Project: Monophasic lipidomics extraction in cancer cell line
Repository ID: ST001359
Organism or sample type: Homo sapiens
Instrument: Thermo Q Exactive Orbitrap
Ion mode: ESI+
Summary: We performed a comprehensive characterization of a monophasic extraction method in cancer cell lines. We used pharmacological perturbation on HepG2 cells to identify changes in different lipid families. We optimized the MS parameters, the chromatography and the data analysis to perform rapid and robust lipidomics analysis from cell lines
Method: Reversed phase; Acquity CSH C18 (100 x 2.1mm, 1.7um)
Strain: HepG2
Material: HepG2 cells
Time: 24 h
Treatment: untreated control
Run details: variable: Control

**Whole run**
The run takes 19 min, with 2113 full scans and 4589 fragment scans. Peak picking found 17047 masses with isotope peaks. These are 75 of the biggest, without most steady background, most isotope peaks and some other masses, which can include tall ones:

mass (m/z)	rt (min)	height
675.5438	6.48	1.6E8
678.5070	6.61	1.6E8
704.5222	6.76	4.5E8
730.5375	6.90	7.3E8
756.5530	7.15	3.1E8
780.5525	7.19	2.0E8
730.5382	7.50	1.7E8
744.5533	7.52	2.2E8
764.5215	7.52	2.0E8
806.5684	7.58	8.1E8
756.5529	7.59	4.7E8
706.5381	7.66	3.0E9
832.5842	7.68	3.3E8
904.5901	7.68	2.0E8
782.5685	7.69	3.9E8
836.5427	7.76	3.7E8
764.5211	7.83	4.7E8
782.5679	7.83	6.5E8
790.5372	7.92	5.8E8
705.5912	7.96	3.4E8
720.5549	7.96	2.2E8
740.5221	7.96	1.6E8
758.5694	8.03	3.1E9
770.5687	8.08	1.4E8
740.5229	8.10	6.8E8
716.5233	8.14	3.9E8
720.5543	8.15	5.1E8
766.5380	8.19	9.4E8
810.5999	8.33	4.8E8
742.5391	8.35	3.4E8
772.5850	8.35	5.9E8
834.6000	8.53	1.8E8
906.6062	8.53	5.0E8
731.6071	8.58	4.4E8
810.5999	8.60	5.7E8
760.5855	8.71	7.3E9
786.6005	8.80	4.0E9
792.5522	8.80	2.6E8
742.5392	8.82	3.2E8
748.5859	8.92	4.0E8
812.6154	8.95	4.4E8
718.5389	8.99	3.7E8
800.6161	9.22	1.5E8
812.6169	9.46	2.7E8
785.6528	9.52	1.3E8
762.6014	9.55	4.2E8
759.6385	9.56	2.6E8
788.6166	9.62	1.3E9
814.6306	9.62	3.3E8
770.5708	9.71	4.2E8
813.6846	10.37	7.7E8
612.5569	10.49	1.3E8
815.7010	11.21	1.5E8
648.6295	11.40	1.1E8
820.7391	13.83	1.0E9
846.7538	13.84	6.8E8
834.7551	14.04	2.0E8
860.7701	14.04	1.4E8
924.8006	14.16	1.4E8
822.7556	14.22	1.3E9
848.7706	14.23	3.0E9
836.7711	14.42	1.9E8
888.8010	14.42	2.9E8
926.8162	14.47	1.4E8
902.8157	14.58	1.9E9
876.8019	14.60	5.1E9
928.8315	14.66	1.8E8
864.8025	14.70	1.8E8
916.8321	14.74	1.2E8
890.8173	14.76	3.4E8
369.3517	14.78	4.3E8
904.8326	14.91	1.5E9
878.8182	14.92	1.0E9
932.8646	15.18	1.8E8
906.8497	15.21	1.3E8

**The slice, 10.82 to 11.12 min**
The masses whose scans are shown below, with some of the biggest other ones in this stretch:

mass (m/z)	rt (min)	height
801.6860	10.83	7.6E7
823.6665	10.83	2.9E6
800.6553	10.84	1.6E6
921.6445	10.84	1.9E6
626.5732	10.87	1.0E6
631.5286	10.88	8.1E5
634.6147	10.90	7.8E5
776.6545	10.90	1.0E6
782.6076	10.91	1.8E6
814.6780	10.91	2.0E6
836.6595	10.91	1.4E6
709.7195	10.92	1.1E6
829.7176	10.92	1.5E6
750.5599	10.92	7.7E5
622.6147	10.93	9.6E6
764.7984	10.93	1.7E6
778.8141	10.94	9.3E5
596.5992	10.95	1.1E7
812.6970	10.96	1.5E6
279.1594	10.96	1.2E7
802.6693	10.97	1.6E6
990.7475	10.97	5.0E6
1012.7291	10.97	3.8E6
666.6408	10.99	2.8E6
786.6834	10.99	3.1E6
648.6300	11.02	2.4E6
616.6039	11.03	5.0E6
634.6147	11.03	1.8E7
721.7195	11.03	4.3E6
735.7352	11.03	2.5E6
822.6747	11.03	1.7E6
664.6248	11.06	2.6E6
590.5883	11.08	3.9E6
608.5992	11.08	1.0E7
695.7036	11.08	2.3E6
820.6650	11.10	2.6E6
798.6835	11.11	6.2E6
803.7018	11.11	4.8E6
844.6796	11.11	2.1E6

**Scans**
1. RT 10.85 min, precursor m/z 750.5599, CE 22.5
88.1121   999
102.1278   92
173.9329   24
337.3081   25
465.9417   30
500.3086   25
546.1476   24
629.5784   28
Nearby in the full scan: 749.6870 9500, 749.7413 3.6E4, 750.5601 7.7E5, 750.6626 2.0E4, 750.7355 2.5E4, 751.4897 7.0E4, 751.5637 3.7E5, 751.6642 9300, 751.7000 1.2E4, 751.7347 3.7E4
Small ions: 102.1278 C6H16N+, 88.1121 C5H14N+. No formula scored well. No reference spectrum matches.

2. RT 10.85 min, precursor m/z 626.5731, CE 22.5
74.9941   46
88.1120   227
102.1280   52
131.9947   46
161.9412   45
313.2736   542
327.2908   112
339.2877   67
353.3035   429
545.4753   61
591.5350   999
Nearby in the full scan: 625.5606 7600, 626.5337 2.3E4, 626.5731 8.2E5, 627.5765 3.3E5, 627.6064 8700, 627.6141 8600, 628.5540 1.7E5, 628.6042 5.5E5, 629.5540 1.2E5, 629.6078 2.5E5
Composition C38H76NO5+; not identified further. (p = 1.00). Class: Glycerolipids.
Fragment ions: m/z 313.2736 C19H37O3+; m/z 327.2908 C20H39O3+; m/z 339.2877 C21H39O3+; m/z 353.3035 C22H41O3+; m/z 591.5350 C38H71O4+

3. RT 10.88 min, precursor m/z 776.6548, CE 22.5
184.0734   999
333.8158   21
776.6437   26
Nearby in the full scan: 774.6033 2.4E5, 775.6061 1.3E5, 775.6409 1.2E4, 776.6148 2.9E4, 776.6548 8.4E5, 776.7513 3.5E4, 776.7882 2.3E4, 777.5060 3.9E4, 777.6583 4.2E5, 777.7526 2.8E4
ether phosphatidylcholine; PC O-36:0; C44H90NO7P; [M+H]+.
Fragment ions: m/z 184.0734 C5H15NO4P+; m/z 776.6437 C44H91NO7P+ precursor

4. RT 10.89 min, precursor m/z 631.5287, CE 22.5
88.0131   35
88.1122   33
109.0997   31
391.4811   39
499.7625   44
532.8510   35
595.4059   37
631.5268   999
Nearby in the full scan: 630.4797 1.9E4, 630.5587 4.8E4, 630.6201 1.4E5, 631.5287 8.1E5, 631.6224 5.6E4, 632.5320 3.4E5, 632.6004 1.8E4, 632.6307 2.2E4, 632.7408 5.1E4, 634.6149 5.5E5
Composition C38H72NaO5+; not identified further. This ion alone may not settle the call.

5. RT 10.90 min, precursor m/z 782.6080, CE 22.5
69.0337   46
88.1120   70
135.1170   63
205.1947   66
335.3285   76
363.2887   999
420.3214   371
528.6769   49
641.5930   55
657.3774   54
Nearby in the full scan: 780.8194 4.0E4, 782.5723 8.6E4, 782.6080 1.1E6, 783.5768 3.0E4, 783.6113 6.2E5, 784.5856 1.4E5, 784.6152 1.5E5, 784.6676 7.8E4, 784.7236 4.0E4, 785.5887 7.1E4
Tentatively the lipid PE O-40:4 (C45H84NO7P, [M+H]+). (p = 0.56).
Fragment ions: m/z 69.0337 C4H5O+; m/z 88.1120 C5H14N+; m/z 135.1170 C10H15+; m/z 205.1947 C15H25+; m/z 363.2887 C23H39O3+; m/z 420.3214 C22H47NO4P+

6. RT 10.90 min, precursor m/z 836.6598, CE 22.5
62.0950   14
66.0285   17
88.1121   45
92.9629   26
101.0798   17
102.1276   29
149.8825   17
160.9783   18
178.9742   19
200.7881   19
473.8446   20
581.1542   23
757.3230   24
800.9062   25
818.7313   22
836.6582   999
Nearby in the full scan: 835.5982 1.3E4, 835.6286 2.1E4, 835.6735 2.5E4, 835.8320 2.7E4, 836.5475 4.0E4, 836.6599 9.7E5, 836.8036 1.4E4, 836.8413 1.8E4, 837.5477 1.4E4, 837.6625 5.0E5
Composition C47H91NNaO9+; not identified further. This ion alone may not settle the call.

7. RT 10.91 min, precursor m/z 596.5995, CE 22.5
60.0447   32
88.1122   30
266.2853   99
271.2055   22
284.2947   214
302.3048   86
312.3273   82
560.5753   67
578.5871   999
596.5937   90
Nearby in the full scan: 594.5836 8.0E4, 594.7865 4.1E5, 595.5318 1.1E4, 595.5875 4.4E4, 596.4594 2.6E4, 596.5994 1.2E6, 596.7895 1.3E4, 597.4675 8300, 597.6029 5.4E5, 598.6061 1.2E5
[M+H]+ of Cer 38:0;O2, C38H77NO3; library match, given at the level the spectrum supports. Sum composition; the individual chains are not resolved. Class: ceramide.
Fragment ions: m/z 266.2853 C18H36N+; m/z 284.2947 C18H38NO+; m/z 302.3048 C18H40NO2+; m/z 312.3273 C20H42NO+; m/z 560.5753 C38H74NO+; m/z 578.5871 C38H76NO2+; m/z 596.5937 C38H78NO3+ precursor

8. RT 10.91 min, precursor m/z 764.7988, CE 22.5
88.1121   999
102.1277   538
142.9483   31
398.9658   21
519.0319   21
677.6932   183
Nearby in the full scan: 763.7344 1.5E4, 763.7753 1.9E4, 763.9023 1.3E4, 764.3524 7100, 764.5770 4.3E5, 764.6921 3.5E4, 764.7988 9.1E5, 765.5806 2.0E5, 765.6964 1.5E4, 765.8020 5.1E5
Small ions: 102.1277 C6H16N+, 88.1121 C5H14N+. No formula scored well. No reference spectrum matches.

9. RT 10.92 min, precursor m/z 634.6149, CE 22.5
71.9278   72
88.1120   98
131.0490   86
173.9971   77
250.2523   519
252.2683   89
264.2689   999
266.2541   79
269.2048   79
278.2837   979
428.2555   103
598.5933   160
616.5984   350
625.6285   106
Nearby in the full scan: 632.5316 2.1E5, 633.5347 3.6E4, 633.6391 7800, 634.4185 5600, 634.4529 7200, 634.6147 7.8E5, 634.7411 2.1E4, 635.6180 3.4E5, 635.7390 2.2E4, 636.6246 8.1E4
C41H80NO3+; most likely C41H79NO3 as [M+H]+. No structure assigned. (p = 0.94). Class: Sphingolipids.
Fragment ions: m/z 88.1120 C5H14N+; m/z 131.0490 C9H7O+; m/z 250.2523 C17H32N+; m/z 252.2683 C17H34N+; m/z 264.2689 C18H34N+; m/z 278.2837 C19H36N+; m/z 598.5933 C41H76NO+

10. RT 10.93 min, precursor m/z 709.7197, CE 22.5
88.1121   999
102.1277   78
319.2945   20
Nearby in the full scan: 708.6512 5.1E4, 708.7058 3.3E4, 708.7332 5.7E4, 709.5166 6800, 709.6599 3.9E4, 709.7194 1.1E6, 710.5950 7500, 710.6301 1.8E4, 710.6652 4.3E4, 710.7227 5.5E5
Small ions: 102.1277 C6H16N+, 88.1121 C5H14N+. Tentative formulas, best first: C45H93N2O3+, score 0.43. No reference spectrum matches.

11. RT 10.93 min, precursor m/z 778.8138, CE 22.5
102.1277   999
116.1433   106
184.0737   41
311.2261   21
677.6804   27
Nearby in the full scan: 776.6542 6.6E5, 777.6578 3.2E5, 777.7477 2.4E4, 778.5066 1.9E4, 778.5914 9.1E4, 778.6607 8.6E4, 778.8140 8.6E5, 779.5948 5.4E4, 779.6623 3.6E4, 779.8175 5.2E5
Small ions: 116.1433 C7H18N+, 102.1277 C6H16N+. No formula scored well. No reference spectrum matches.

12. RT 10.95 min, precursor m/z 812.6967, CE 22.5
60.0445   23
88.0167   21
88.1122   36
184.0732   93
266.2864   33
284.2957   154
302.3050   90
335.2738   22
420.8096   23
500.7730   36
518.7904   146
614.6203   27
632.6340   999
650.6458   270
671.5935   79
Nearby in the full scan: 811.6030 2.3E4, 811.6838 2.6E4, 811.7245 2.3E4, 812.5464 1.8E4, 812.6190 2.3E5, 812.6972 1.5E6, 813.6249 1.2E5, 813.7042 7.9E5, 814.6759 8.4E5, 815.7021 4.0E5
Tentatively the lipid HexCer 42:1;O2 (C48H93NO8, [M+H]+). (p = 0.61).
Fragment ions: m/z 284.2957 C18H38NO+; m/z 302.3050 C18H40NO2+; m/z 632.6340 C42H82NO2+; m/z 650.6458 C42H84NO3+

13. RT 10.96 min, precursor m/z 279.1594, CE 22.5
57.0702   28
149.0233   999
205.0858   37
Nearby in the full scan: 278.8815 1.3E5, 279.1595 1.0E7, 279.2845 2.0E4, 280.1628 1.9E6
C16H23O4+; most likely C16H22O4 as [M+H]+. No structure assigned. (p = 0.74). Class: Benzene and substituted derivatives.
Chance of each structure for C16H22O4 [M+H]+: Dibutyl phthalate, CCCCOC(=O)c1ccccc1C(=O)OCCCC 44%; Diisobutyl phthalate, CC(C)COC(=O)c1ccccc1C(=O)OCC(C)C 8%; Butyl isobutyl phthalate, CCCCOC(=O)c1ccccc1C(=O)OCC(C)C 6%; Octyl hydrogen phthalate, CCCCCCCCOC(=O)c1ccccc1C(=O)O 5%; not listed 37%
Fragment ions: m/z 149.0233 C8H5O3+

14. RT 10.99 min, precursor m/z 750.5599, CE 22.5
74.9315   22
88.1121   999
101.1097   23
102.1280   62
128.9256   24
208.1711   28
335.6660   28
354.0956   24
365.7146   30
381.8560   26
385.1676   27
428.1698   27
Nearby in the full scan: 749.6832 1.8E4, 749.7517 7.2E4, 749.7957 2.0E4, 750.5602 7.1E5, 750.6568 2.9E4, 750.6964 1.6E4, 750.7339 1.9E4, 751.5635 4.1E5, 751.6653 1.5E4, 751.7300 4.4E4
Small ions: 102.1280 C6H16N+, 88.1121 C5H14N+. No formula scored well. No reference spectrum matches.

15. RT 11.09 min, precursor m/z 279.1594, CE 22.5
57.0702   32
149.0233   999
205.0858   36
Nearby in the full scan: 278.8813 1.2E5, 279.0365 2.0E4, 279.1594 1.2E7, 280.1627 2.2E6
C16H23O4+; most likely C16H22O4 as [M+H]+. No structure assigned. (p = 0.74). Class: Benzene and substituted derivatives.
Chance of each structure for C16H22O4 [M+H]+: Dibutyl phthalate, CCCCOC(=O)c1ccccc1C(=O)OCCCC 44%; Diisobutyl phthalate, CC(C)COC(=O)c1ccccc1C(=O)OCC(C)C 7%; Butyl isobutyl phthalate, CCCCOC(=O)c1ccccc1C(=O)OCC(C)C 6%; Octyl hydrogen phthalate, CCCCCCCCOC(=O)c1ccccc1C(=O)O 4%; not listed 39%
Fragment ions: m/z 149.0233 C8H5O3+

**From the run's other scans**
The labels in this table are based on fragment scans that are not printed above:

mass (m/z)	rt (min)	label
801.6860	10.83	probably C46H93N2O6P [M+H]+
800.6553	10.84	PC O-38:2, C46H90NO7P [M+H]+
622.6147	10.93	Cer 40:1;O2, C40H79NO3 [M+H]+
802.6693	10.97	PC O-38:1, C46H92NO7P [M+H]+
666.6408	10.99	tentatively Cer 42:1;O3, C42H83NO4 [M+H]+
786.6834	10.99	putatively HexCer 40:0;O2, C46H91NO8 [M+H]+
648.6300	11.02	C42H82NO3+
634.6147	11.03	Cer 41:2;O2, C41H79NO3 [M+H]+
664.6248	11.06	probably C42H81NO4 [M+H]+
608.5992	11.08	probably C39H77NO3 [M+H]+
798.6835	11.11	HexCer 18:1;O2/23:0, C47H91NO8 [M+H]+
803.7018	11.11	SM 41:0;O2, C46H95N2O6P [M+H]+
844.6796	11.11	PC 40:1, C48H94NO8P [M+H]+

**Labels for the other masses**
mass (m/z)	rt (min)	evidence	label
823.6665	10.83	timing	probably [M+Na]+ of the molecule that gives 801.6860 (C46H93N2O6P)
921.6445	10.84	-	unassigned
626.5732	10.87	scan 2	C38H76NO5+
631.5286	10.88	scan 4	probably C38H72NaO5+
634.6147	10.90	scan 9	probably C41H79NO3 [M+H]+
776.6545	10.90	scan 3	PC O-36:0, C44H90NO7P [M+H]+
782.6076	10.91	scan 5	tentatively PE O-40:4, C45H84NO7P [M+H]+
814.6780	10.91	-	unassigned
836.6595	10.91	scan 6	probably C47H91NNaO9+
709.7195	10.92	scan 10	unassigned
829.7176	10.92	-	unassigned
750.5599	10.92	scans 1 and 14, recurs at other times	unassigned (perhaps background, or a peak's tail)
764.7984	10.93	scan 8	unassigned
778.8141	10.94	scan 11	unassigned
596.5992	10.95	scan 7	putatively Cer 38:0;O2, C38H77NO3 [M+H]+
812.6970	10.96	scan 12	tentatively HexCer 42:1;O2, C48H93NO8 [M+H]+
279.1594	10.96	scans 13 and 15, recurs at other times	probably C16H22O4 [M+H]+ (perhaps background, or a peak's tail)
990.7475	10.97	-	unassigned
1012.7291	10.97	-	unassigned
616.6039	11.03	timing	probably [M+H-H2O]+ of the molecule that gives 634.6147 (Cer 41:2;O2)
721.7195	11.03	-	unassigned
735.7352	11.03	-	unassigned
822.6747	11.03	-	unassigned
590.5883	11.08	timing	probably [M+H-H2O]+ of the molecule that gives 608.5992 (C39H77NO3)
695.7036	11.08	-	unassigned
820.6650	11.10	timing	probably [M+Na]+ of the molecule that gives 798.6835 (HexCer 18:1;O2/23:0)

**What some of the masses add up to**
- At 10.83 min, 2 masses probably come from one molecule, C46H93N2O6P: 801.6860 [M+H]+ and 823.6665 [M+Na]+.
- At 11.03 min, 2 masses probably come from one molecule, Cer 41:2;O2 (C41H79NO3): 634.6147 [M+H]+ and 616.6039 [M+H-H2O]+.
- At 11.08 min, 2 masses probably come from one molecule, C39H77NO3: 608.5992 [M+H]+ and 590.5883 [M+H-H2O]+.
- At 11.11 min, 2 masses probably come from one molecule, HexCer 18:1;O2/23:0 (C47H91NO8): 798.6835 [M+H]+ and 820.6650 [M+Na]+.